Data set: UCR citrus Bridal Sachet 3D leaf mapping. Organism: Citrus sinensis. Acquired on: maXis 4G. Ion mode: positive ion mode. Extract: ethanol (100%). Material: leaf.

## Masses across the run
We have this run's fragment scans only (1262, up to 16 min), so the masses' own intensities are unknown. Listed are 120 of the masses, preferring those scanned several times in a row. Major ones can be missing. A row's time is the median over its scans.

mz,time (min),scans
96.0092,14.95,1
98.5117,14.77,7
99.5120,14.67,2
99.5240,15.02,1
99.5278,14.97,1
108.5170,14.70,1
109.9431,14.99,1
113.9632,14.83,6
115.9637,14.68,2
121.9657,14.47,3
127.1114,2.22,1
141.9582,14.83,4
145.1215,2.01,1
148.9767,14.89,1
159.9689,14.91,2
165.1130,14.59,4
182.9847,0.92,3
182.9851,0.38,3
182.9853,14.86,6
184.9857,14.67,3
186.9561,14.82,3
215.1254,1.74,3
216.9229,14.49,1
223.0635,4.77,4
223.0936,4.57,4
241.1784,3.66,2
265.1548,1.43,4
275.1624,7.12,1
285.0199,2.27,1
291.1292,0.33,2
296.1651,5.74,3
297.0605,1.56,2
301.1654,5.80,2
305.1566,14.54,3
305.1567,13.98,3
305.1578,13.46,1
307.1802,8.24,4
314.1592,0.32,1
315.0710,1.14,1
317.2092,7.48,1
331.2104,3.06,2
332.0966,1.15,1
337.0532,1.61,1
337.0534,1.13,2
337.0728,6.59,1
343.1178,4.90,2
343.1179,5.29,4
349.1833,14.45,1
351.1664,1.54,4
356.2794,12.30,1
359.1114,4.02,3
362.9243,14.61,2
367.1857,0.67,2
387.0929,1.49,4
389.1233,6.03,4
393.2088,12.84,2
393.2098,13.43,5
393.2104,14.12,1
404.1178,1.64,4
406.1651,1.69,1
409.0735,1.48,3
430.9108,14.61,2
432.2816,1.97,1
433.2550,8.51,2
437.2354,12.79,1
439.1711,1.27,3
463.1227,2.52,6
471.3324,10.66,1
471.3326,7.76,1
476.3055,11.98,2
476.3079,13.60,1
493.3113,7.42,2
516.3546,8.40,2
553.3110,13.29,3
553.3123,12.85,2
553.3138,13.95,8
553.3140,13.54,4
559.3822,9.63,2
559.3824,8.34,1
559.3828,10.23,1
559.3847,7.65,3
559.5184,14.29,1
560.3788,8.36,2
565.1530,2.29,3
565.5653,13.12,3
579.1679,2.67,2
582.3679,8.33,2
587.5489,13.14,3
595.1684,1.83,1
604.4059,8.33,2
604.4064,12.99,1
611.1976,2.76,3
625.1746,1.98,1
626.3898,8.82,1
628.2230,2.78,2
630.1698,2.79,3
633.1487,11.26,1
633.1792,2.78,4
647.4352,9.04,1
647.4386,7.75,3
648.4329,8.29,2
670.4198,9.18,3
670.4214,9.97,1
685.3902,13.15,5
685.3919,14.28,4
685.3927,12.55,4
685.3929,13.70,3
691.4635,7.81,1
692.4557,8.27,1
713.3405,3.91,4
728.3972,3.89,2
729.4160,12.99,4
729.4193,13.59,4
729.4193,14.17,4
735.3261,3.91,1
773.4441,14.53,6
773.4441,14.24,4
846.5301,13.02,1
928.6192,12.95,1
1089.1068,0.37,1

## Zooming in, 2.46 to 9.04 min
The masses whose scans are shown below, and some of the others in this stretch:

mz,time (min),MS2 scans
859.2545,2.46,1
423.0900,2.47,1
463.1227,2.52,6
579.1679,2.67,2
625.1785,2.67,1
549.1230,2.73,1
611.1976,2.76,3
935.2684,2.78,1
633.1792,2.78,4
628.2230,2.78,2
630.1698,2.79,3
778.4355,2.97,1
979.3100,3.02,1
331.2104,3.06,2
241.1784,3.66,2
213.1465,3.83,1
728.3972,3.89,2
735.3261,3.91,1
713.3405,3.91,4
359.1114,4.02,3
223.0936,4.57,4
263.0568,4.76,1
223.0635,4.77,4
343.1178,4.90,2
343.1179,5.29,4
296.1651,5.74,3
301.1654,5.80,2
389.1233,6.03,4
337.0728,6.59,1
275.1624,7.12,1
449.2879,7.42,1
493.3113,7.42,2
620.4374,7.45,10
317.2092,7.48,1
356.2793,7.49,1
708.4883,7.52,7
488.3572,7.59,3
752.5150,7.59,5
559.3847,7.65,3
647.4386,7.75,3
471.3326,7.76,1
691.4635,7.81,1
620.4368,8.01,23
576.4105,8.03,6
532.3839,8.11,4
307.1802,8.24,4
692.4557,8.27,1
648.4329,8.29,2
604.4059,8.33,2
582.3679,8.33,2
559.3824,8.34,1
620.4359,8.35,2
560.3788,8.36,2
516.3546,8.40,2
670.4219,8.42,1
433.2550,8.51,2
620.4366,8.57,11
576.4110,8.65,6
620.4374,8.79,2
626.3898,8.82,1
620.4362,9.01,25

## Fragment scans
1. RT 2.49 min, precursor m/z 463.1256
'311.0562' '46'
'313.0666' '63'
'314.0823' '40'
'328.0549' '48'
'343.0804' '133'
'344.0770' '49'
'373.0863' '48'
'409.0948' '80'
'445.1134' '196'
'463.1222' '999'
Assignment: Composition C22H23O11+; not identified further. (p = 0.95). Class: Flavonoids.
Peaks: 463.1222 C22H23O11+ (precursor); 445.1134 C22H21O10+; 343.0804 C18H15O7+; 313.0666 C17H13O6+; 311.0562 C17H11O6+

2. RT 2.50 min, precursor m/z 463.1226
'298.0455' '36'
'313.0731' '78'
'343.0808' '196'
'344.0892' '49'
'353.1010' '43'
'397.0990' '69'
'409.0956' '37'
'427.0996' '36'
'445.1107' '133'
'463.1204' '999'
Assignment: Composition C22H23O11+; not identified further. (p = 0.99). Class: Flavonoids.
Peaks: 463.1204 C22H23O11+ (precursor); 445.1107 C22H21O10+; 427.0996 C22H19O9+; 353.1010 C20H17O6+; 343.0808 C18H15O7+; 313.0731 C10H17O11+

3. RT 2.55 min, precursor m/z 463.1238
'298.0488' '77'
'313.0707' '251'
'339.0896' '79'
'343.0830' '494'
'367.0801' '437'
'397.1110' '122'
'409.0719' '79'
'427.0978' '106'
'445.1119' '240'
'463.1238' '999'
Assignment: Composition C22H23O11+; not identified further. (p = 0.99).
Peaks: 463.1238 C22H23O11+ (precursor); 445.1119 C22H21O10+; 427.0978 C22H19O9+; 409.0719 C18H17O11+; 397.1110 C18H21O10+; 367.0801 C20H15O7+; 343.0830 C18H15O7+; 313.0707 C17H13O6+

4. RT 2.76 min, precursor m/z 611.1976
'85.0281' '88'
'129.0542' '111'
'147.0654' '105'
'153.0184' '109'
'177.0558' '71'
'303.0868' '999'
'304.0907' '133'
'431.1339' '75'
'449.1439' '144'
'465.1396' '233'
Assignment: Neutral formula C28H34O15 ([M+H]+); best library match Hesperidin, SMILES COc1ccc(C2CC(=O)c3c(O)cc(OC4OC(COC5OC(C)C(O)C(O)C5O)C(O)C(O)C4O)cc3O2)cc1O. Ambiguous: Neohesperidin (COc1ccc(C2CC(=O)c3c(O)cc(OC4OC(CO)C(O)C(O)C4OC4OC(C)C(O)C(O)C4O)cc3O2)cc1O) fits too.
Peaks: 465.1396 C22H25O11+; 449.1439 C22H25O10+; 431.1339 C22H23O9+; 303.0868 C16H15O6+; 153.0184 C7H5O4+; 147.0654 C6H11O4+; 129.0542 C6H9O3+; 85.0281 C4H5O2+

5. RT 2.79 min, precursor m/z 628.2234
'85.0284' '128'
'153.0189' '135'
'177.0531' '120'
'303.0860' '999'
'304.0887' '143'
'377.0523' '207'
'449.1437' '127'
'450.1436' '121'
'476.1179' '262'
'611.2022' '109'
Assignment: Comes out with scan 4, and the two masses fit one molecule, C28H34O15, as [M+H]+ there and [M+NH4]+ here. Hesperidin, COc1ccc(C2CC(=O)c3c(O)cc(OC4OC(COC5OC(C)C(O)C(O)C5O)C(O)C(O)C4O)cc3O2)cc1O or a close isomer (C28H34O15, [M+NH4]+). (p = 0.94).
Possible structures for C28H34O15 [M+NH4]+ (probability): Hesperidin, COc1ccc(C2CC(=O)c3c(O)cc(OC4OC(COC5OC(C)C(O)C(O)C5O)C(O)C(O)C4O)cc3O2)cc1O (0.44); Neohesperidin, COc1ccc(C2CC(=O)c3c(O)cc(OC4OC(CO)C(O)C(O)C4OC4OC(C)C(O)C(O)C4O)cc3O2)cc1O (0.09); Clematin, COc1cc(C2CC(=O)c3c(O)cc(OC4OC(COC5OC(C)C(O)C(O)C5O)C(O)C(O)C4O)cc3O2)ccc1O (0.05); Cc1cc(C2CC(=O)c3c(O)cc(O)cc3O2)cc(OC2OC(C)C(OC3OC(CO)C(O)C(O)C3O)C(O)C2O)c1O (0.04); something else (0.38)
Peaks: 450.1436 C14H28NO15+; 449.1437 C22H25O10+; 303.0860 C16H15O6+; 177.0531 C10H9O3+; 153.0189 C7H5O4+; 85.0284 C4H5O2+

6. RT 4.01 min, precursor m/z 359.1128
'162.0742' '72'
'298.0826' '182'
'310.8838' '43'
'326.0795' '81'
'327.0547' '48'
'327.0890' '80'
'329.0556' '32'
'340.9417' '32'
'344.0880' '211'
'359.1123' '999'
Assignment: Likely formula C19H18O7 ([M+H]+, ion C19H19O7+). (p = 0.93)

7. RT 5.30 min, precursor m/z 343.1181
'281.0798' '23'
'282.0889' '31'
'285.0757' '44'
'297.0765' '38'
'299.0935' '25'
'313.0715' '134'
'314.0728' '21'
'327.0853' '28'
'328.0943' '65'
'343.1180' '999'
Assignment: Formula C19H18O6, ion [M+H]+. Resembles Scutellarein tetramethyl ether (COc1ccc(-c2cc(=O)c3c(OC)c(OC)c(OC)cc3o2)cc1) but not peak for peak; possibly an isomer.
Peaks: 343.1180 C19H19O6+ (precursor); 327.0853 C18H15O6+; 313.0715 C17H13O6+; 297.0765 C17H13O5+; 285.0757 C16H13O5+; 281.0798 C17H13O4+

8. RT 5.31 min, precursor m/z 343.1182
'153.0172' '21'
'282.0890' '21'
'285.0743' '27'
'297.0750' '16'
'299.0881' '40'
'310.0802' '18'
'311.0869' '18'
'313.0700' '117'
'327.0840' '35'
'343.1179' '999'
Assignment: Scutellarein tetramethyl ether, COc1ccc(-c2cc(=O)c3c(OC)c(OC)c(OC)cc3o2)cc1 or a close isomer (C19H18O6, [M+H]+). (p = 0.94).
Possible structures for C19H18O6 [M+H]+ (probability): Scutellarein tetramethyl ether, COc1ccc(-c2cc(=O)c3c(OC)c(OC)c(OC)cc3o2)cc1 (0.38); 2-(4-hydroxy-3-methylphenyl)-5,6,7-trimethoxychromen-4-one, COc1cc2oc(-c3ccc(O)c(C)c3)cc(=O)c2c(OC)c1OC (0.03); something else (0.59)
Peaks: 343.1179 C19H19O6+ (precursor); 327.0840 C18H15O6+; 313.0700 C17H13O6+; 299.0881 C17H15O5+; 297.0750 C17H13O5+; 285.0743 C16H13O5+; 153.0172 C7H5O4+

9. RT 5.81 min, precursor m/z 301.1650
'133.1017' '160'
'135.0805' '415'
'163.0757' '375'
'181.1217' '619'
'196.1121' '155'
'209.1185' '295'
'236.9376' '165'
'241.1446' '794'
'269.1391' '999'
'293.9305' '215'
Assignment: Composition C15H25O6+; not identified further. This ion alone may not settle the call. (p = 0.93).
Peaks: 269.1391 C14H21O5+; 241.1446 C13H21O4+; 209.1185 C12H17O3+; 181.1217 C11H17O2+; 163.0757 C10H11O2+; 135.0805 C9H11O+; 133.1017 C10H13+

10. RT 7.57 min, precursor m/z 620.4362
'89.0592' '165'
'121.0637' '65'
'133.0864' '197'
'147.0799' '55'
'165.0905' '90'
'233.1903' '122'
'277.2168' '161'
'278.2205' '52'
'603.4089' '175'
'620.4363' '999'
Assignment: Likely formula C32H58O10 ([M+NH4]+, ion C32H62NO10+). (p = 0.89).
Possible structures for C32H58O10 [M+NH4]+ (probability): Igepal CA, CC(C)(C)CC(C)(C)c1ccc(OCCOCCOCCOCCOCCOCCOCCOCCOCCO)cc1 (0.48); CCCCCCCCc1ccc(OCCOCCOCCOCCOCCOCCOCCOCCOCCO)cc1 (0.17); CCCCCCCCc1ccccc1OCCOCCOCCOCCOCCOCCOCCOCCOCCO (0.03); something else (0.32)
Peaks: 620.4363 C32H62NO10+ (precursor); 603.4089 C32H59O10+; 277.2168 C18H29O2+; 165.0905 C10H13O2+; 147.0799 C10H11O+; 133.0864 C6H13O3+; 121.0637 C8H9O+; 89.0592 C4H9O2+

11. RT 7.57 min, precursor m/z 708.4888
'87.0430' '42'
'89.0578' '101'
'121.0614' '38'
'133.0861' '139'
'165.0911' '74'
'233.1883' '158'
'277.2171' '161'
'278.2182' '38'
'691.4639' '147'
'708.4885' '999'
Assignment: Composition C36H70NO12+; not identified further. (p = 0.98).
Peaks: 708.4885 C36H70NO12+ (precursor); 691.4639 C36H67O12+; 277.2171 C18H29O2+; 165.0911 C10H13O2+; 133.0861 C6H13O3+; 87.0430 C4H7O2+

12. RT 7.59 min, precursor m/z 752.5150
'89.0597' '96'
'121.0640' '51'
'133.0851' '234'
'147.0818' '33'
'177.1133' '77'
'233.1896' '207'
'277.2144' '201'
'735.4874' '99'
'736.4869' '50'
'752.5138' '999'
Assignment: Composition C38H74NO13+; not identified further. (p = 0.99).
Peaks: 752.5138 C38H74NO13+ (precursor); 736.4869 C37H70NO13+; 735.4874 C38H71O13+; 277.2144 C18H29O2+; 133.0851 C6H13O3+; 121.0640 C8H9O+; 89.0597 C4H9O2+

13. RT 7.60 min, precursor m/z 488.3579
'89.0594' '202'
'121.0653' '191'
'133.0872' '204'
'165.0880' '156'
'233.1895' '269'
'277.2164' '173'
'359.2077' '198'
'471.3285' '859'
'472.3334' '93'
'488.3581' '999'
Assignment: Composition C26H50NO7+; not identified further. (p = 0.99). Class: Benzene and substituted derivatives.
Peaks: 488.3581 C26H50NO7+ (precursor); 471.3285 C26H47O7+; 359.2077 C18H31O7+; 121.0653 C8H9O+

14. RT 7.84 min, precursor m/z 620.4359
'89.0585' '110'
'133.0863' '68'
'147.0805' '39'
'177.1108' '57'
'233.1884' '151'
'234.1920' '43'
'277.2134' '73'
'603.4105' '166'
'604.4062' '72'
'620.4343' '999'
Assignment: Composition C32H62NO10+; not identified further. (p = 0.99). Class: Benzene and substituted derivatives.
Peaks: 620.4343 C32H62NO10+ (precursor); 604.4062 C31H58NO10+; 603.4105 C32H59O10+; 277.2134 C18H29O2+; 177.1108 C8H17O4+; 147.0805 C10H11O+; 133.0863 C6H13O3+; 89.0585 C4H9O2+

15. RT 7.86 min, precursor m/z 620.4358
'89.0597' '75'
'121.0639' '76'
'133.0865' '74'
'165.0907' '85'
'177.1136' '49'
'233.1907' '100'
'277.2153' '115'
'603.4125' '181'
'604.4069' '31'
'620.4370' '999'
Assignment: Composition C32H62NO10+; not identified further. (p = 0.99). Class: Benzene and substituted derivatives.
Peaks: 620.4370 C32H62NO10+ (precursor); 604.4069 C31H58NO10+; 603.4125 C32H59O10+; 277.2153 C18H29O2+; 165.0907 C10H13O2+; 133.0865 C6H13O3+; 121.0639 C8H9O+; 89.0597 C4H9O2+

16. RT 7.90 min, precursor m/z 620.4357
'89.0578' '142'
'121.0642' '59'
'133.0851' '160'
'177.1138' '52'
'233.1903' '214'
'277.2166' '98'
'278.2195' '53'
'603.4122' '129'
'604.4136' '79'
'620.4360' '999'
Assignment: Composition C32H62NO10+; not identified further. (p = 0.98).
Peaks: 620.4360 C32H62NO10+ (precursor); 603.4122 C32H59O10+; 277.2166 C18H29O2+; 133.0851 C6H13O3+; 121.0642 C8H9O+

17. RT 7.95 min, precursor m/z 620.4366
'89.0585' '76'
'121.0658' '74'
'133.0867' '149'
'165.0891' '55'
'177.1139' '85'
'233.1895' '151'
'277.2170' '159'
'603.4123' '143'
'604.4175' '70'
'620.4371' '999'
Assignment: Composition C32H62NO10+; not identified further. (p = 0.99). Class: Benzene and substituted derivatives.
Peaks: 620.4371 C32H62NO10+ (precursor); 603.4123 C32H59O10+; 277.2170 C18H29O2+; 165.0891 C10H13O2+; 133.0867 C6H13O3+; 121.0658 C8H9O+; 89.0585 C4H9O2+

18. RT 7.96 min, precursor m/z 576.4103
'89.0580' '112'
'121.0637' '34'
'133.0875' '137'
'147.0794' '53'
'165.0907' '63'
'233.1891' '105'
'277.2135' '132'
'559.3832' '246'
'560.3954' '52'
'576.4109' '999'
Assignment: Composition C30H58NO9+; not identified further. (p = 0.99).
Peaks: 576.4109 C30H58NO9+ (precursor); 559.3832 C30H55O9+; 277.2135 C18H29O2+; 165.0907 C10H13O2+; 147.0794 C10H11O+; 121.0637 C8H9O+; 89.0580 C4H9O2+

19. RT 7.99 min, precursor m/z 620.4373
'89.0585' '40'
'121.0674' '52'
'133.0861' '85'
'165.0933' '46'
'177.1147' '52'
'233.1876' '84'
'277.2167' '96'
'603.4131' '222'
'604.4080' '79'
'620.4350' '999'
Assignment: Composition C32H62NO10+; not identified further. (p = 0.99). Class: Benzene and substituted derivatives.
Peaks: 620.4350 C32H62NO10+ (precursor); 604.4080 C31H58NO10+; 603.4131 C32H59O10+; 277.2167 C18H29O2+; 133.0861 C6H13O3+; 89.0585 C4H9O2+

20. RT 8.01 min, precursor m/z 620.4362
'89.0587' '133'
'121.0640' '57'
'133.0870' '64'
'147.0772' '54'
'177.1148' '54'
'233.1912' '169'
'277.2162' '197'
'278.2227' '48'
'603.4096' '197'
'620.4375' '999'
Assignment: Composition C32H62NO10+; not identified further. (p = 0.99). Class: Benzene and substituted derivatives.
Peaks: 620.4375 C32H62NO10+ (precursor); 603.4096 C32H59O10+; 277.2162 C18H29O2+; 121.0640 C8H9O+; 89.0587 C4H9O2+

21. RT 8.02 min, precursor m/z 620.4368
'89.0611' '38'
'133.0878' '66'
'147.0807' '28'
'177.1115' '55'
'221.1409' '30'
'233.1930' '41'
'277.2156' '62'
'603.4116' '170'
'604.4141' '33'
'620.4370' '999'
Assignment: Composition C32H62NO10+; not identified further. (p = 0.99). Class: Benzene and substituted derivatives.
Peaks: 620.4370 C32H62NO10+ (precursor); 603.4116 C32H59O10+; 277.2156 C18H29O2+; 177.1115 C8H17O4+; 147.0807 C10H11O+

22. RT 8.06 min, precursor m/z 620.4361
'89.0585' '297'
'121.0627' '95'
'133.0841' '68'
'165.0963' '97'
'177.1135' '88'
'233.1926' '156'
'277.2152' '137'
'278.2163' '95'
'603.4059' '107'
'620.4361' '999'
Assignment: Composition C32H62NO10+; not identified further. (p = 0.91). Class: Phenol ethers.
Peaks: 620.4361 C32H62NO10+ (precursor); 603.4059 C32H59O10+; 277.2152 C18H29O2+; 133.0841 C6H13O3+; 89.0585 C4H9O2+

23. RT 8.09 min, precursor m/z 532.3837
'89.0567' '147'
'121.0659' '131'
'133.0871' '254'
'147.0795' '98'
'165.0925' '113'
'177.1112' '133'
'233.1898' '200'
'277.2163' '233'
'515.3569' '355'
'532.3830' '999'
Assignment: Composition C28H54NO8+; not identified further. (p = 1.00). Class: Benzene and substituted derivatives.
Peaks: 532.3830 C28H54NO8+ (precursor); 515.3569 C28H51O8+; 277.2163 C18H29O2+; 147.0795 C10H11O+; 121.0659 C8H9O+

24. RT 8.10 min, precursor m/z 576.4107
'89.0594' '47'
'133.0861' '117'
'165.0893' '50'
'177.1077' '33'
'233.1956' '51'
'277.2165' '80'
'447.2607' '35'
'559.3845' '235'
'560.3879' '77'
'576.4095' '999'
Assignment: Composition C30H58NO9+; not identified further. (p = 1.00). Class: Benzene and substituted derivatives.
Peaks: 576.4095 C30H58NO9+ (precursor); 559.3845 C30H55O9+; 447.2607 C22H39O9+; 277.2165 C18H29O2+; 165.0893 C10H13O2+; 133.0861 C6H13O3+; 89.0594 C4H9O2+

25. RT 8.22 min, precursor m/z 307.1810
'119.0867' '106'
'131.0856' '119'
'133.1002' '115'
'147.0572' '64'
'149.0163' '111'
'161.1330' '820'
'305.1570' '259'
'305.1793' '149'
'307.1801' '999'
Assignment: Composition C20H23N2O+; not identified further. (p = 0.96). Class: Diazanaphthalenes.
Peaks: 307.1801 C20H23N2O+ (precursor); 161.1330 C12H17+; 133.1002 C10H13+; 131.0856 C10H11+; 119.0867 C9H11+

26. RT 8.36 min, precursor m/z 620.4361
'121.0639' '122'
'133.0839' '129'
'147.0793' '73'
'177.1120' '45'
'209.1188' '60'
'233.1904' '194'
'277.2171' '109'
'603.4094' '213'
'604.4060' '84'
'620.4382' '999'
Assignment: Composition C32H62NO10+; not identified further. (p = 0.99). Class: Benzene and substituted derivatives.
Peaks: 620.4382 C32H62NO10+ (precursor); 604.4060 C31H58NO10+; 603.4094 C32H59O10+; 277.2171 C18H29O2+; 177.1120 C8H17O4+; 147.0793 C10H11O+; 133.0839 C6H13O3+; 121.0639 C8H9O+

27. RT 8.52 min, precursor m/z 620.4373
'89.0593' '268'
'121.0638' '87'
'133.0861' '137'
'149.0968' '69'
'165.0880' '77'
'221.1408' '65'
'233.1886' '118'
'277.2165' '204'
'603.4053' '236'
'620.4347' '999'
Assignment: Composition C32H62NO10+; not identified further. (p = 0.95). Class: Phenol ethers.
Peaks: 620.4347 C32H62NO10+ (precursor); 603.4053 C32H59O10+; 277.2165 C18H29O2+; 149.0968 C10H13O+; 133.0861 C6H13O3+; 121.0638 C8H9O+; 89.0593 C4H9O2+

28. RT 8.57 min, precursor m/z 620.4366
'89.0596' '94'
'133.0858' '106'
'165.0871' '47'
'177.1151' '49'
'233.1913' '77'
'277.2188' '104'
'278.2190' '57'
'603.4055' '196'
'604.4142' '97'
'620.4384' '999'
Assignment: Composition C32H62NO10+; not identified further. (p = 0.99).
Peaks: 620.4384 C32H62NO10+ (precursor); 603.4055 C32H59O10+; 133.0858 C6H13O3+; 89.0596 C4H9O2+

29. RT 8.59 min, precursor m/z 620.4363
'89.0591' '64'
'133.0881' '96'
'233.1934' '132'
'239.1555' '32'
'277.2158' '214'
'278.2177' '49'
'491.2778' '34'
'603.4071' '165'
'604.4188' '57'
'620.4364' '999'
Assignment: Composition C32H62NO10+; not identified further. (p = 0.99). Class: Benzene and substituted derivatives.
Peaks: 620.4364 C32H62NO10+ (precursor); 603.4071 C32H59O10+; 277.2158 C18H29O2+; 89.0591 C4H9O2+

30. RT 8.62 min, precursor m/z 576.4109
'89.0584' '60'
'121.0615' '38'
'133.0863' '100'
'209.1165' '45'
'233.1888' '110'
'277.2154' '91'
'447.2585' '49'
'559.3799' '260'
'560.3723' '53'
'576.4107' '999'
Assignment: Composition C30H58NO9+; not identified further. (p = 0.99).
Peaks: 576.4107 C30H58NO9+ (precursor); 560.3723 C29H54NO9+; 559.3799 C30H55O9+; 447.2585 C22H39O9+; 277.2154 C18H29O2+; 209.1165 C12H17O3+; 133.0863 C6H13O3+; 89.0584 C4H9O2+

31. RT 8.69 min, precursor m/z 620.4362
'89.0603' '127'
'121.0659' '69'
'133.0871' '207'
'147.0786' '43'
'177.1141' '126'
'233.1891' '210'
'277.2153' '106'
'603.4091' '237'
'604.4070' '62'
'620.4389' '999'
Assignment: Composition C32H62NO10+; not identified further. (p = 0.99). Class: Benzene and substituted derivatives.
Peaks: 620.4389 C32H62NO10+ (precursor); 604.4070 C31H58NO10+; 603.4091 C32H59O10+; 277.2153 C18H29O2+; 147.0786 C10H11O+; 121.0659 C8H9O+; 89.0603 C4H9O2+

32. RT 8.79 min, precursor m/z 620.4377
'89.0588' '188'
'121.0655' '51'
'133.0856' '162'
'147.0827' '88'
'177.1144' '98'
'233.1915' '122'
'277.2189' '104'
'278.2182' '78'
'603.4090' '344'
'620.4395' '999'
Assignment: Composition C32H62NO10+; not identified further. (p = 0.99). Class: Benzene and substituted derivatives.
Peaks: 620.4395 C32H62NO10+ (precursor); 603.4090 C32H59O10+; 133.0856 C6H13O3+; 121.0655 C8H9O+; 89.0588 C4H9O2+

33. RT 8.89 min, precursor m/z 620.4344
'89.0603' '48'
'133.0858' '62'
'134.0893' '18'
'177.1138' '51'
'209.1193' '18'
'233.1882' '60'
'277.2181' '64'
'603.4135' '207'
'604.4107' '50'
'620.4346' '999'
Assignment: Composition C32H62NO10+; not identified further. (p = 0.99).
Peaks: 620.4346 C32H62NO10+ (precursor); 603.4135 C32H59O10+; 133.0858 C6H13O3+; 89.0603 C4H9O2+

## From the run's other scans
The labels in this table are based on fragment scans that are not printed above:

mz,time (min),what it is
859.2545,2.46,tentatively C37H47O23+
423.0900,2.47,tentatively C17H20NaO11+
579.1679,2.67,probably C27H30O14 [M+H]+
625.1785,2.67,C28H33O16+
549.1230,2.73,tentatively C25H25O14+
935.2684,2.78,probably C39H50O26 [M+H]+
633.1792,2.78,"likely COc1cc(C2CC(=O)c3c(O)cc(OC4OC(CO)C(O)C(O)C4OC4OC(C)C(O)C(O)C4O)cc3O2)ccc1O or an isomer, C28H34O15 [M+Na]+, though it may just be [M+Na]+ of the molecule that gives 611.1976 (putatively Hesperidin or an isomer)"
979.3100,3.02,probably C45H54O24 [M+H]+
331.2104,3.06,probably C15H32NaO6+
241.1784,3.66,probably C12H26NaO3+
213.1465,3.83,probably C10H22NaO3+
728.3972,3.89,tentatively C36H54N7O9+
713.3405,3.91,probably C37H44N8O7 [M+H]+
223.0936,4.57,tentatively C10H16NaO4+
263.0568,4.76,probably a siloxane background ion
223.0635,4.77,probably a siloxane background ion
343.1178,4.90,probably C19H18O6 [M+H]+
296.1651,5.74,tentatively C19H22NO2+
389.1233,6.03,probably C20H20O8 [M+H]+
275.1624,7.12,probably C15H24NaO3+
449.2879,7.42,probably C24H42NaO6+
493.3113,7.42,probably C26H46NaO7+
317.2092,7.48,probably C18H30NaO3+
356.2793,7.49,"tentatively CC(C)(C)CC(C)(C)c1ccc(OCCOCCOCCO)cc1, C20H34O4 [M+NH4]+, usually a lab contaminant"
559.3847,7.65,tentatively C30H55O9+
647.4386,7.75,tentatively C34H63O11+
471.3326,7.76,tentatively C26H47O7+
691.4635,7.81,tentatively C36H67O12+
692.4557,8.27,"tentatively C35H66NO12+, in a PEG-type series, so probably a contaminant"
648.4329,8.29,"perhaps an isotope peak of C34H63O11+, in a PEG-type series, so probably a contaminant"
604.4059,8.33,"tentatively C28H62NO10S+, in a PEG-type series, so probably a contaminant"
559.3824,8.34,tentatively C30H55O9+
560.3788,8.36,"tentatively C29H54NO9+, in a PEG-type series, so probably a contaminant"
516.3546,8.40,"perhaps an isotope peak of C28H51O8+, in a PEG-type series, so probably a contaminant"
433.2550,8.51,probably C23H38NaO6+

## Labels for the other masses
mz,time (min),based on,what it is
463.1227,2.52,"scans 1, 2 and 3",C22H23O11+
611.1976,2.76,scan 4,"putatively Hesperidin or an isomer, C28H34O15 [M+H]+"
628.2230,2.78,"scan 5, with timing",probably [M+NH4]+ of the molecule that gives 611.1976 (putatively Hesperidin or an isomer)
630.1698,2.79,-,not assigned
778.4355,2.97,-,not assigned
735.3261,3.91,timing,probably [M+Na]+ of the molecule that gives 713.3405 (C37H44N8O7)
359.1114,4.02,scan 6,probably C19H18O7 [M+H]+
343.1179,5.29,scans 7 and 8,"Scutellarein tetramethyl ether or an isomer, C19H18O6 [M+H]+"
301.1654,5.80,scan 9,probably C15H25O6+
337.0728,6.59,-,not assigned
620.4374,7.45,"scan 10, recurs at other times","probably C32H58O10 [M+NH4]+ (perhaps background, or a peak's tail)"
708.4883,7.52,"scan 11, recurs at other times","C36H70NO12+ (perhaps background, or a peak's tail)"
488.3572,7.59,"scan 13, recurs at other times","C26H50NO7+ (perhaps background, or a peak's tail)"
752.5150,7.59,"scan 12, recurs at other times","C38H74NO13+ (perhaps background, or a peak's tail)"
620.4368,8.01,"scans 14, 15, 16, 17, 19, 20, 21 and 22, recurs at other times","C32H62NO10+ (perhaps background, or a peak's tail)"
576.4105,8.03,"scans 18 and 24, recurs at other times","C30H58NO9+ (perhaps background, or a peak's tail)"
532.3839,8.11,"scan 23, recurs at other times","C28H54NO8+ (perhaps background, or a peak's tail)"
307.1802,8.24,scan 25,C20H23N2O+
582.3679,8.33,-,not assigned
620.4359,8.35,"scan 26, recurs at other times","C32H62NO10+ (perhaps background, or a peak's tail)"
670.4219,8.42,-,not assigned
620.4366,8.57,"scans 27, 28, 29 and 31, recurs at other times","C32H62NO10+ (perhaps background, or a peak's tail)"
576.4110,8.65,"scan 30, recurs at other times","C30H58NO9+ (perhaps background, or a peak's tail)"
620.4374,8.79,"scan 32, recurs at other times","C32H62NO10+ (perhaps background, or a peak's tail)"
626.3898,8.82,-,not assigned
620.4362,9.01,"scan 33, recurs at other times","C32H62NO10+ (perhaps background, or a peak's tail)"

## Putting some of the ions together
- At 2.76 min, 2 masses probably come from one molecule, putatively Hesperidin or an isomer (C28H34O15): 611.1976 [M+H]+ and 628.2230 [M+NH4]+.
- At 3.91 min, 2 masses probably come from one molecule, C37H44N8O7: 713.3405 [M+H]+ and 735.3261 [M+Na]+.